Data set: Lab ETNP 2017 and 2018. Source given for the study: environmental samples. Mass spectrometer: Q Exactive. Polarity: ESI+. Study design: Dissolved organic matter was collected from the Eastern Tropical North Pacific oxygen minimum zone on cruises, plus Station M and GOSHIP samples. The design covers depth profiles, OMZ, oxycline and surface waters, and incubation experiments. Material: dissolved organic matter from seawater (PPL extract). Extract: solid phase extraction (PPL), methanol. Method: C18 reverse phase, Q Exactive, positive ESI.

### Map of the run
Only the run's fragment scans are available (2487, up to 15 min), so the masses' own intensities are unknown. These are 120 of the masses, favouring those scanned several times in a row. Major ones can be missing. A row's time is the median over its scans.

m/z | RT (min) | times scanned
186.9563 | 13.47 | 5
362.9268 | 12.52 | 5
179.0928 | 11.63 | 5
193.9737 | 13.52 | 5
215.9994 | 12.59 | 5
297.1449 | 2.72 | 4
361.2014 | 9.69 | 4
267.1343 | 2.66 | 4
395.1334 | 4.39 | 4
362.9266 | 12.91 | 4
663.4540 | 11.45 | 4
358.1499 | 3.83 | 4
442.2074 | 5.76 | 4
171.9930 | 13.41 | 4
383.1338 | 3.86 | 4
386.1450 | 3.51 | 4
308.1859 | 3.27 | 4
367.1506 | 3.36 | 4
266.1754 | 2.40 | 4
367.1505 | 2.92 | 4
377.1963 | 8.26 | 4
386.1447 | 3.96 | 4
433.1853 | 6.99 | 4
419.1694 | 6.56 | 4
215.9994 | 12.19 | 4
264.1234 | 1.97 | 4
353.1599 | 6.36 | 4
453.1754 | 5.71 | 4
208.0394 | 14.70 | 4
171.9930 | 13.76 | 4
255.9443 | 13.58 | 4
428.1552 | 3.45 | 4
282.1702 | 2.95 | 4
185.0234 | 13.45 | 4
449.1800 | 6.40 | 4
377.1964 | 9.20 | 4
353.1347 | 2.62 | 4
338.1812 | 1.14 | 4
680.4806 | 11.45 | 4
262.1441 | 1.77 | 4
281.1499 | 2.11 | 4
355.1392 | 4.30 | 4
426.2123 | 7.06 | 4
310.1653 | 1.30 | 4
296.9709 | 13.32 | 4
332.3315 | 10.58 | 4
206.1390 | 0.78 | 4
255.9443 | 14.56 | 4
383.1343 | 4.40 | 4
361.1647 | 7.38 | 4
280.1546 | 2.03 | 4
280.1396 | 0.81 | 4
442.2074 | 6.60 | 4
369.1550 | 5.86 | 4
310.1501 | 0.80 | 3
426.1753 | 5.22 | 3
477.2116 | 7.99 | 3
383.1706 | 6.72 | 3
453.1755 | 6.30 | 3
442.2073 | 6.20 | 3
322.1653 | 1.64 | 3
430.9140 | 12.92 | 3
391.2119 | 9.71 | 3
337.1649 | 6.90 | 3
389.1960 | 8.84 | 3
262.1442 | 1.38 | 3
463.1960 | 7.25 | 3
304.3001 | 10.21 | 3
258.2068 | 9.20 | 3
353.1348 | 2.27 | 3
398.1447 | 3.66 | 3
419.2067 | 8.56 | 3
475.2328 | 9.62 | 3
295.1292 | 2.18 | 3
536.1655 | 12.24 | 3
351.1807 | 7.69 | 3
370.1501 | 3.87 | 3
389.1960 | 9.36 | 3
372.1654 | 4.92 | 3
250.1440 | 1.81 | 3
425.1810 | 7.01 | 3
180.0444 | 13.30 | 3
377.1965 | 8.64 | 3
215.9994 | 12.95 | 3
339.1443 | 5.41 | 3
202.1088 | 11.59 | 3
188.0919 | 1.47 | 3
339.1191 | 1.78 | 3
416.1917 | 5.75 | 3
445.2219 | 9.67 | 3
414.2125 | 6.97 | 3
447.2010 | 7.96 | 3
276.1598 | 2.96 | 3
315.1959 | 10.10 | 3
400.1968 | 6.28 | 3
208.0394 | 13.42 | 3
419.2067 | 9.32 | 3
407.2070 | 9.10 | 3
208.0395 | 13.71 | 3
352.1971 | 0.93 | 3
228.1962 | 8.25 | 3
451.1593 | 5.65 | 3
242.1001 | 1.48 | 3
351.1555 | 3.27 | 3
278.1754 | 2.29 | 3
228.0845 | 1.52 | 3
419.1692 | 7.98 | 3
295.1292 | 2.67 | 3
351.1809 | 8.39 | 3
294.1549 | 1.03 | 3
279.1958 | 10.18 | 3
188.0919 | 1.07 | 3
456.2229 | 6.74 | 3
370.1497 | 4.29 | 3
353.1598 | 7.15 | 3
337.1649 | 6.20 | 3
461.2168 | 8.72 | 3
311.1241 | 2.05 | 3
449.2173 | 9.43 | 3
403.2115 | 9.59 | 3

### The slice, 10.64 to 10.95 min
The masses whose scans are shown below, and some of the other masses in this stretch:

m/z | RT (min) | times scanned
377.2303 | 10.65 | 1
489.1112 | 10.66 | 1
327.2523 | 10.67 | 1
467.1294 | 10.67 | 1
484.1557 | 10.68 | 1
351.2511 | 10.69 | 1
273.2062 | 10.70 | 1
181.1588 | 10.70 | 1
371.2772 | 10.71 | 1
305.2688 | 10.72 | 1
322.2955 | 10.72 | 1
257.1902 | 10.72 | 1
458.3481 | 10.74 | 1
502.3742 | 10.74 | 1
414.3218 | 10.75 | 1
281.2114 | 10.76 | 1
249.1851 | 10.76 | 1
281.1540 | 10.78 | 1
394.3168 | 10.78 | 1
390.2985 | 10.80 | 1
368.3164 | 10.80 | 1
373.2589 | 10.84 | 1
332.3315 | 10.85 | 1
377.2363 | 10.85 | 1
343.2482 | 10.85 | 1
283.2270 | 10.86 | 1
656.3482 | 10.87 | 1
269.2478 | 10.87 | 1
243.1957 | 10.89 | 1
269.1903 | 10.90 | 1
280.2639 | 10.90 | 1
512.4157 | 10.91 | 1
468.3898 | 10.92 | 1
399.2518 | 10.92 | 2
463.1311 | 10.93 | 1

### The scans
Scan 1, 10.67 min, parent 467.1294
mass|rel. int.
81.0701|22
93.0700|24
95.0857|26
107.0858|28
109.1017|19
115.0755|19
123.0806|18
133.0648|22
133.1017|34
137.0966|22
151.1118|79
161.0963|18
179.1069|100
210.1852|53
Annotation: Tentative formulas, best first: C26H25Cl2N2O2+, score 0.44. Small ions: 151.1118 C10H15O+, 137.0966 C9H13O+, 133.1017 C10H13+, 123.0806 C8H11O+, 115.0755 C6H11O2+, 109.1017 C8H13+, 107.0858 C8H11+, 95.0857 C7H11+, 93.0700 C7H9+, 81.0701 C6H9+.

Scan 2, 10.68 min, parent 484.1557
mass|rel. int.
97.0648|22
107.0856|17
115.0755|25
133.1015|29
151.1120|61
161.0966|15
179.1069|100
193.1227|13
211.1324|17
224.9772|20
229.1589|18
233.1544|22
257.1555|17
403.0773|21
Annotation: Small ions: 151.1120 C10H15O+, 133.1015 C10H13+, 115.0755 C6H11O2+, 107.0856 C8H11+, 97.0648 C6H9O+.

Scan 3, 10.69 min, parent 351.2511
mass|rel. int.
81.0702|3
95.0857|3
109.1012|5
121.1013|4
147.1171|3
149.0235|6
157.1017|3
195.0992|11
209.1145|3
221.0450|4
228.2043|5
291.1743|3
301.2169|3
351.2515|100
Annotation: Tentative composition C19H36NaO4+. Another ion of the same compound would help confirm this. Confidence 0.52.
Assigned peaks: 81.0702: C6H9+; 95.0857: C7H11+; 109.1012: C8H13+; 121.1013: C9H13+; 147.1171: C11H15+; 157.1017: C12H13+; 195.0992: C9H16NaO3+; 209.1145: C10H18NaO3+; 351.2515: precursor

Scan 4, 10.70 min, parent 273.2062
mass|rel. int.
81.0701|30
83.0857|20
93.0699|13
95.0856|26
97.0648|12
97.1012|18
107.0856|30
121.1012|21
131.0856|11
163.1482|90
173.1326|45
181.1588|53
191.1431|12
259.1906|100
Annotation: Likely formula C15H28O4 ([M+H]+, ion C15H29O4+). Confidence 0.99. Class: Fatty Acyls.
Ranked candidates for C15H28O4 [M+H]+: 15% Dimethyl brassylate, COC(=O)CCCCCCCCCCCC(=O)OC; 85% none of these
Assigned peaks: 81.0701: C6H9+; 83.0857: C6H11+; 93.0699: C7H9+; 95.0856: C7H11+; 97.0648: C6H9O+; 97.1012: C7H13+; 107.0856: C8H11+; 121.1012: C9H13+; 131.0856: C10H11+; 163.1482: C12H19+; 173.1326: C13H17+; 181.1588: C12H21O+; 191.1431: C13H19O+; 259.1906: C14H27O4+

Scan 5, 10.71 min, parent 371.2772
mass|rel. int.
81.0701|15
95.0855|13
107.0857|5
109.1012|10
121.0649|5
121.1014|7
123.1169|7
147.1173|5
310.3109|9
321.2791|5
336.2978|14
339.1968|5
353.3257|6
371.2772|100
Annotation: Likely formula C19H40O5 ([M+Na]+, ion C19H40NaO5+). Confidence 0.89. Class: Organooxygen compounds. Another ion of the same compound would help confirm this.
Assigned peaks: 81.0701: C6H9+; 95.0855: C7H11+; 107.0857: C8H11+; 109.1012: C8H13+; 121.0649: C8H9O+; 121.1014: C9H13+; 123.1169: C9H15+; 147.1173: C11H15+; 371.2772: precursor

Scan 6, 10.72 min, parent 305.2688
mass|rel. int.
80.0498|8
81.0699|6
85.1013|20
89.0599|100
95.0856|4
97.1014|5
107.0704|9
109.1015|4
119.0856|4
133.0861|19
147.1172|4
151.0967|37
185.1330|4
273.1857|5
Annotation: [M+H]+ of C17H36O4; a weak lead is 2-[2-(2-undecoxyethoxy)ethoxy]ethanol, CCCCCCCCCCCOCCOCCOCCO or something close to it. Confidence 0.69. Class: Organooxygen compounds.
Assigned peaks: 81.0699: C6H9+; 85.1013: C6H13+; 95.0856: C7H11+; 97.1014: C7H13+; 107.0704: C4H11O3+; 109.1015: C8H13+; 151.0967: C6H15O4+

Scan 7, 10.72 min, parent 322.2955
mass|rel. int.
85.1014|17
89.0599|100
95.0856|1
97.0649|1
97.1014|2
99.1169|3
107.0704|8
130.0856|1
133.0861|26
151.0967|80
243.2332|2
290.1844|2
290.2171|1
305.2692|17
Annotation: Appears at about the same time as scan 6, and together they fit one molecule, C17H36O4, as [M+H]+ there and [M+NH4]+ here. [M+NH4]+ of C17H36O4; a weak lead is 2-[2-(2-undecoxyethoxy)ethoxy]ethanol, CCCCCCCCCCCOCCOCCOCCO or something close to it. Confidence 0.69. Class: Organooxygen compounds.
Assigned peaks: 85.1014: C6H13+; 107.0704: C4H11O3+; 151.0967: C6H15O4+; 305.2692: C17H37O4+

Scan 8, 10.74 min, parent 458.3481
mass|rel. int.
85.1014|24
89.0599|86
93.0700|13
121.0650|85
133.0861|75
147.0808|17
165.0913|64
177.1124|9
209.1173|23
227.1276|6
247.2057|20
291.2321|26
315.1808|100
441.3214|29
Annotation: Likely formula C25H44O6 ([M+NH4]+, ion C25H48NO6+). Confidence 1.00. Class: Benzene and substituted derivatives.
Ranked candidates for C25H44O6 [M+NH4]+: 28% CCCCCCC(C)(C)c1ccc(OCCOCCOCCOCCOCCO)cc1; 14% CCCCCCCCCc1ccc(OCCOCCOCCOCCOCCO)cc1; 58% none of these
Assigned peaks: 85.1014: C6H13+; 93.0700: C7H9+; 121.0650: C8H9O+; 147.0808: C10H11O+; 165.0913: C10H13O2+; 209.1173: C12H17O3+; 227.1276: C12H19O4+; 247.2057: C17H27O+; 315.1808: C16H27O6+; 441.3214: C25H45O6+

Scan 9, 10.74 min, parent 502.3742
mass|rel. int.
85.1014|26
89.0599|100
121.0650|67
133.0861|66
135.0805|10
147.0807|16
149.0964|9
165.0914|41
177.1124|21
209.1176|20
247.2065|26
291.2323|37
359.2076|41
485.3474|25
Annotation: Likely formula C27H48O7 ([M+NH4]+, ion C27H52NO7+). Confidence 0.99. Class: Benzene and substituted derivatives.
Ranked candidates for C27H48O7 [M+NH4]+: 21% CCCCCCC(C)(C)c1ccc(OCCOCCOCCOCCOCCOCCO)cc1; 14% CCCCCCCCCc1ccc(OCCOCCOCCOCCOCCOCCO)cc1; 65% none of these
Assigned peaks: 85.1014: C6H13+; 121.0650: C8H9O+; 135.0805: C9H11O+; 147.0807: C10H11O+; 149.0964: C10H13O+; 165.0914: C10H13O2+; 209.1176: C12H17O3+; 247.2065: C17H27O+; 359.2076: C18H31O7+; 485.3474: C27H49O7+

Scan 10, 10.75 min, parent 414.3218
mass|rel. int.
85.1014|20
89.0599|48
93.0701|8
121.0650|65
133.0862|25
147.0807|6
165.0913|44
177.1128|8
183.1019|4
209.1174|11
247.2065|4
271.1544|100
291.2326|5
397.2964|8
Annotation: Likely formula C23H40O5 ([M+NH4]+, ion C23H44NO5+). Confidence 1.00.
Assigned peaks: 85.1014: C6H13+; 93.0701: C7H9+; 121.0650: C8H9O+; 147.0807: C10H11O+; 165.0913: C10H13O2+; 183.1019: C10H15O3+; 209.1174: C12H17O3+; 271.1544: C14H23O5+; 397.2964: C23H41O5+

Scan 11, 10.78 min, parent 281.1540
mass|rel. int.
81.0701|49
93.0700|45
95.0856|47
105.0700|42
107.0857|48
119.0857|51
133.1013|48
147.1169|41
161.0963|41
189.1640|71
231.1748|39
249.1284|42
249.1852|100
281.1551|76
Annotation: Composition C19H21O2+; not identified further. Confidence 0.97.
Assigned peaks: 81.0701: C6H9+; 93.0700: C7H9+; 95.0856: C7H11+; 105.0700: C8H9+; 107.0857: C8H11+; 119.0857: C9H11+; 133.1013: C10H13+; 147.1169: C11H15+; 161.0963: C11H13O+; 249.1284: C18H17O+; 281.1551: precursor

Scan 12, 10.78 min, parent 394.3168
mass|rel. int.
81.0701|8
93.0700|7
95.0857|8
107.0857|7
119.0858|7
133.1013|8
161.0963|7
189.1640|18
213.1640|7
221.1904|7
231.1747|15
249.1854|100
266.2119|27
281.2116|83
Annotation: Composition C20H44NO6+; not identified further. This scan alone may not settle the call. Much of the strong signal is not assigned to this ion.

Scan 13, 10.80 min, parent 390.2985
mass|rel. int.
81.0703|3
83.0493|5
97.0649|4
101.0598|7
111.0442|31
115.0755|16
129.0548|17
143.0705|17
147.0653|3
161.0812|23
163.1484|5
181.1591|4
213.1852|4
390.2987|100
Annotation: Tentative composition C22H41NNaO3+. Another ion of the same compound would help confirm this. Confidence 0.69.
Assigned peaks: 81.0703: C6H9+; 83.0493: C5H7O+; 97.0649: C6H9O+; 101.0598: C5H9O2+; 111.0442: C6H7O2+; 115.0755: C6H11O2+; 129.0548: C6H9O3+; 143.0705: C7H11O3+; 163.1484: C12H19+; 181.1591: C12H21O+; 213.1852: C13H25O2+; 390.2987: precursor

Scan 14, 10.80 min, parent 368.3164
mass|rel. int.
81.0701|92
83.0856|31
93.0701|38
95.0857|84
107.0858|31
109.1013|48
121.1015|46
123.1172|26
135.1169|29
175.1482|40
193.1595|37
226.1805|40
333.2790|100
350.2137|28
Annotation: Tentatively the lipid FA 20:1 amide of glycine (C22H41NO3, [M+H]+). Confidence 0.53.
Assigned peaks: 81.0701: C6H9+; 83.0856: C6H11+; 93.0701: C7H9+; 95.0857: C7H11+; 107.0858: C8H11+; 109.1013: C8H13+; 121.1015: C9H13+; 123.1172: C9H15+; 135.1169: C10H15+; 175.1482: C13H19+; 193.1595: C13H21O+; 226.1805: C13H24NO2+; 333.2790: C22H37O2+

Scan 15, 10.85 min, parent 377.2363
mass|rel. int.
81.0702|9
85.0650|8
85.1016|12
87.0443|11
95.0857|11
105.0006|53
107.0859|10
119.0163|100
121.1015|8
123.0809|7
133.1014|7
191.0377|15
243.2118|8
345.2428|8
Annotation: Likely formula C19H36O5S ([M+H]+, ion C19H37O5S+). Confidence 0.80. Class: Carboxylic acids and derivatives. This scan alone may not settle the call.
Assigned peaks: 81.0702: C6H9+; 85.0650: C5H9O+; 85.1016: C6H13+; 87.0443: C4H7O2+; 95.0857: C7H11+; 105.0006: C3H5O2S+; 107.0859: C8H11+; 119.0163: C4H7O2S+; 121.1015: C9H13+; 123.0809: C8H11O+; 133.1014: C10H13+; 191.0377: C7H11O4S+; 243.2118: C18H27+

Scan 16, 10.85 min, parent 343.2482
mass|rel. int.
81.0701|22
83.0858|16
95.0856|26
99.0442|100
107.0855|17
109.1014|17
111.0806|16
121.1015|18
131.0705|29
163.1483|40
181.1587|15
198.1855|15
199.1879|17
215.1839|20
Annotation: Likely formula C19H34O5 ([M+H]+, ion C19H35O5+). Confidence 0.86.
Assigned peaks: 81.0701: C6H9+; 83.0858: C6H11+; 95.0856: C7H11+; 99.0442: C5H7O2+; 107.0855: C8H11+; 109.1014: C8H13+; 111.0806: C7H11O+; 121.1015: C9H13+; 131.0705: C6H11O3+; 163.1483: C12H19+; 181.1587: C12H21O+

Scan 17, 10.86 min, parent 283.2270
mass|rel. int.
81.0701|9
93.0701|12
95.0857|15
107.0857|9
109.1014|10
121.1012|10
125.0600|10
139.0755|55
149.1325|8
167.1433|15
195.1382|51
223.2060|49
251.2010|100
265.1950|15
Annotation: Likely formula C17H30O3 ([M+H]+, ion C17H31O3+). Confidence 0.86.
Assigned peaks: 81.0701: C6H9+; 93.0701: C7H9+; 95.0857: C7H11+; 107.0857: C8H11+; 109.1014: C8H13+; 121.1012: C9H13+; 125.0600: C7H9O2+; 139.0755: C8H11O2+; 149.1325: C11H17+; 167.1433: C11H19O+; 195.1382: C12H19O2+; 223.2060: C15H27O+; 251.2010: C16H27O2+

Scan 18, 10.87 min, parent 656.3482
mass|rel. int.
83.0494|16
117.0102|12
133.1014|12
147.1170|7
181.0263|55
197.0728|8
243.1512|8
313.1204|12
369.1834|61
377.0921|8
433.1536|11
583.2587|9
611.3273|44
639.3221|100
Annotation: Tentative formulas, best first: C33H56NO8P2+, score 0.40. Mass differences fit NH3 to 639.3221, CH3NO to 611.3273. Small ions: 147.1170 C11H15+, 133.1014 C10H13+, 83.0494 C5H7O+.

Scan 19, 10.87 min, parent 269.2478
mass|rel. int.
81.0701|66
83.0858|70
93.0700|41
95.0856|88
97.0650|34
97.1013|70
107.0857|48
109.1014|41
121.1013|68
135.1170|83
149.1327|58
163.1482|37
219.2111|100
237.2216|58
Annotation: Composition C17H33O2+; not identified further. Confidence 1.00. Class: Fatty Acyls.
Assigned peaks: 81.0701: C6H9+; 83.0858: C6H11+; 93.0700: C7H9+; 95.0856: C7H11+; 97.0650: C6H9O+; 97.1013: C7H13+; 107.0857: C8H11+; 109.1014: C8H13+; 121.1013: C9H13+; 135.1170: C10H15+; 219.2111: C16H27+; 237.2216: C16H29O+

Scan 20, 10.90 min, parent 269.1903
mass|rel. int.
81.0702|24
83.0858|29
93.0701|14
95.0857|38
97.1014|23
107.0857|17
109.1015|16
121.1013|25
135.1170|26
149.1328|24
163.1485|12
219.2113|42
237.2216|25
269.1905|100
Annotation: Composition C19H25O+; not identified further. Confidence 1.00.
Assigned peaks: 81.0702: C6H9+; 83.0858: C6H11+; 93.0701: C7H9+; 95.0857: C7H11+; 97.1014: C7H13+; 107.0857: C8H11+; 109.1015: C8H13+; 121.1013: C9H13+; 135.1170: C10H15+; 149.1328: C11H17+; 163.1485: C12H19+; 269.1905: precursor

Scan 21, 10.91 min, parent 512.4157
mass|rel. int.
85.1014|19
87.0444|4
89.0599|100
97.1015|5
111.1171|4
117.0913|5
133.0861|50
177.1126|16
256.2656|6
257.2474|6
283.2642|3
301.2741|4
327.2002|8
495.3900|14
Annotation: [M+NH4]+ of C26H54O8; a weak lead is Dodecylheptaglycol, CCCCCCCCCCCCOCCOCCOCCOCCOCCOCCOCCO or something close to it. Confidence 0.70. Class: Organooxygen compounds.
Assigned peaks: 85.1014: C6H13+; 87.0444: C4H7O2+; 89.0599: C4H9O2+; 97.1015: C7H13+; 117.0913: C6H13O2+; 133.0861: C6H13O3+; 177.1126: C8H17O4+; 257.2474: C16H33O2+; 495.3900: C26H55O8+

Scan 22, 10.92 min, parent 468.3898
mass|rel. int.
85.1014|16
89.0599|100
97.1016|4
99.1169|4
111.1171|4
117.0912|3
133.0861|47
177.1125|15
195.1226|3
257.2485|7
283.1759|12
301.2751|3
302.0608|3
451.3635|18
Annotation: Likely formula C24H50O7 ([M+NH4]+, ion C24H54NO7+). Confidence 0.81. Class: Organooxygen compounds.
Ranked candidates for C24H50O7 [M+NH4]+: 38% Hexaethylene glycol monododecyl ether, CCCCCCCCCCCCOCCOCCOCCOCCOCCOCCO; 5% CCCCCCCCCCC(C)OCCOCCOCCOCCOCCOCCO (in silico); 57% none of these
Assigned peaks: 85.1014: C6H13+; 257.2485: C16H33O2+; 283.1759: C12H27O7+; 451.3635: C24H51O7+

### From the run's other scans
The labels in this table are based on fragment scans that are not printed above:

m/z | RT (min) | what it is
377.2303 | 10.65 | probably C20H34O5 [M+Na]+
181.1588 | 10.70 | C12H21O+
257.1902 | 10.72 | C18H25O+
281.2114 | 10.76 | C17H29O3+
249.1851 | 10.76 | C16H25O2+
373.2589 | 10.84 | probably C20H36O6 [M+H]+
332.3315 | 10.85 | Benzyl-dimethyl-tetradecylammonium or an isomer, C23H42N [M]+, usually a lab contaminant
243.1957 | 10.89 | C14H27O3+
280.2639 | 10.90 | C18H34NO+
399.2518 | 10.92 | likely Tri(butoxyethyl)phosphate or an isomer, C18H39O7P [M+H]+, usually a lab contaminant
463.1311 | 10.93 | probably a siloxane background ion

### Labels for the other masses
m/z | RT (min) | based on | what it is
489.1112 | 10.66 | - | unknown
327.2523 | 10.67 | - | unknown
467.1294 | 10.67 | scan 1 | unknown
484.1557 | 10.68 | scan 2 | unknown
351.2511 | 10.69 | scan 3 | tentatively C19H36NaO4+
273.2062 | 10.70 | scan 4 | probably C15H28O4 [M+H]+
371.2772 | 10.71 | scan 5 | probably C19H40O5 [M+Na]+
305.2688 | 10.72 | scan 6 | tentatively 2-[2-(2-undecoxyethoxy)ethoxy]ethanol or an isomer, C17H36O4 [M+H]+, usually a lab contaminant
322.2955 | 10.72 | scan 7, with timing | probably [M+NH4]+ of the molecule that gives 305.2688 (tentatively 2-[2-(2-undecoxyethoxy)ethoxy]ethanol or an isomer), usually a lab contaminant
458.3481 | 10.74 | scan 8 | probably C25H44O6 [M+NH4]+
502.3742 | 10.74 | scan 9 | probably C27H48O7 [M+NH4]+
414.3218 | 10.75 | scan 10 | probably C23H40O5 [M+NH4]+
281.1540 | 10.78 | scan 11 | C19H21O2+
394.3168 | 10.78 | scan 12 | probably C20H44NO6+ (the spectrum may be mixed)
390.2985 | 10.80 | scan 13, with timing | probably [M+Na]+ of the molecule that gives 368.3164 (tentatively FA 20:1 amide of glycine)
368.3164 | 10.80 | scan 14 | tentatively FA 20:1 amide of glycine, C22H41NO3 [M+H]+
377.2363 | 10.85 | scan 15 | probably C19H36O5S [M+H]+
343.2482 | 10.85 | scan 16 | probably C19H34O5 [M+H]+
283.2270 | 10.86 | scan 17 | probably C17H30O3 [M+H]+
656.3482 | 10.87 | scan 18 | unknown
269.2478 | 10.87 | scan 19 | C17H33O2+
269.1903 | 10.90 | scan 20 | C19H25O+
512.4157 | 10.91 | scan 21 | tentatively Dodecylheptaglycol or an isomer, C26H54O8 [M+NH4]+, usually a lab contaminant
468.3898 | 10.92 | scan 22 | probably C24H50O7 [M+NH4]+, in a PEG-type series, so probably a contaminant

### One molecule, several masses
- At 10.72 min, 2 masses probably come from one molecule, tentatively 2-[2-(2-undecoxyethoxy)ethoxy]ethanol or an isomer (C17H36O4), usually a lab contaminant: 305.2688 [M+H]+ and 322.2955 [M+NH4]+.
- At 10.80 min, 2 masses probably come from one molecule, tentatively FA 20:1 amide of glycine (C22H41NO3): 368.3164 [M+H]+ and 390.2985 [M+Na]+.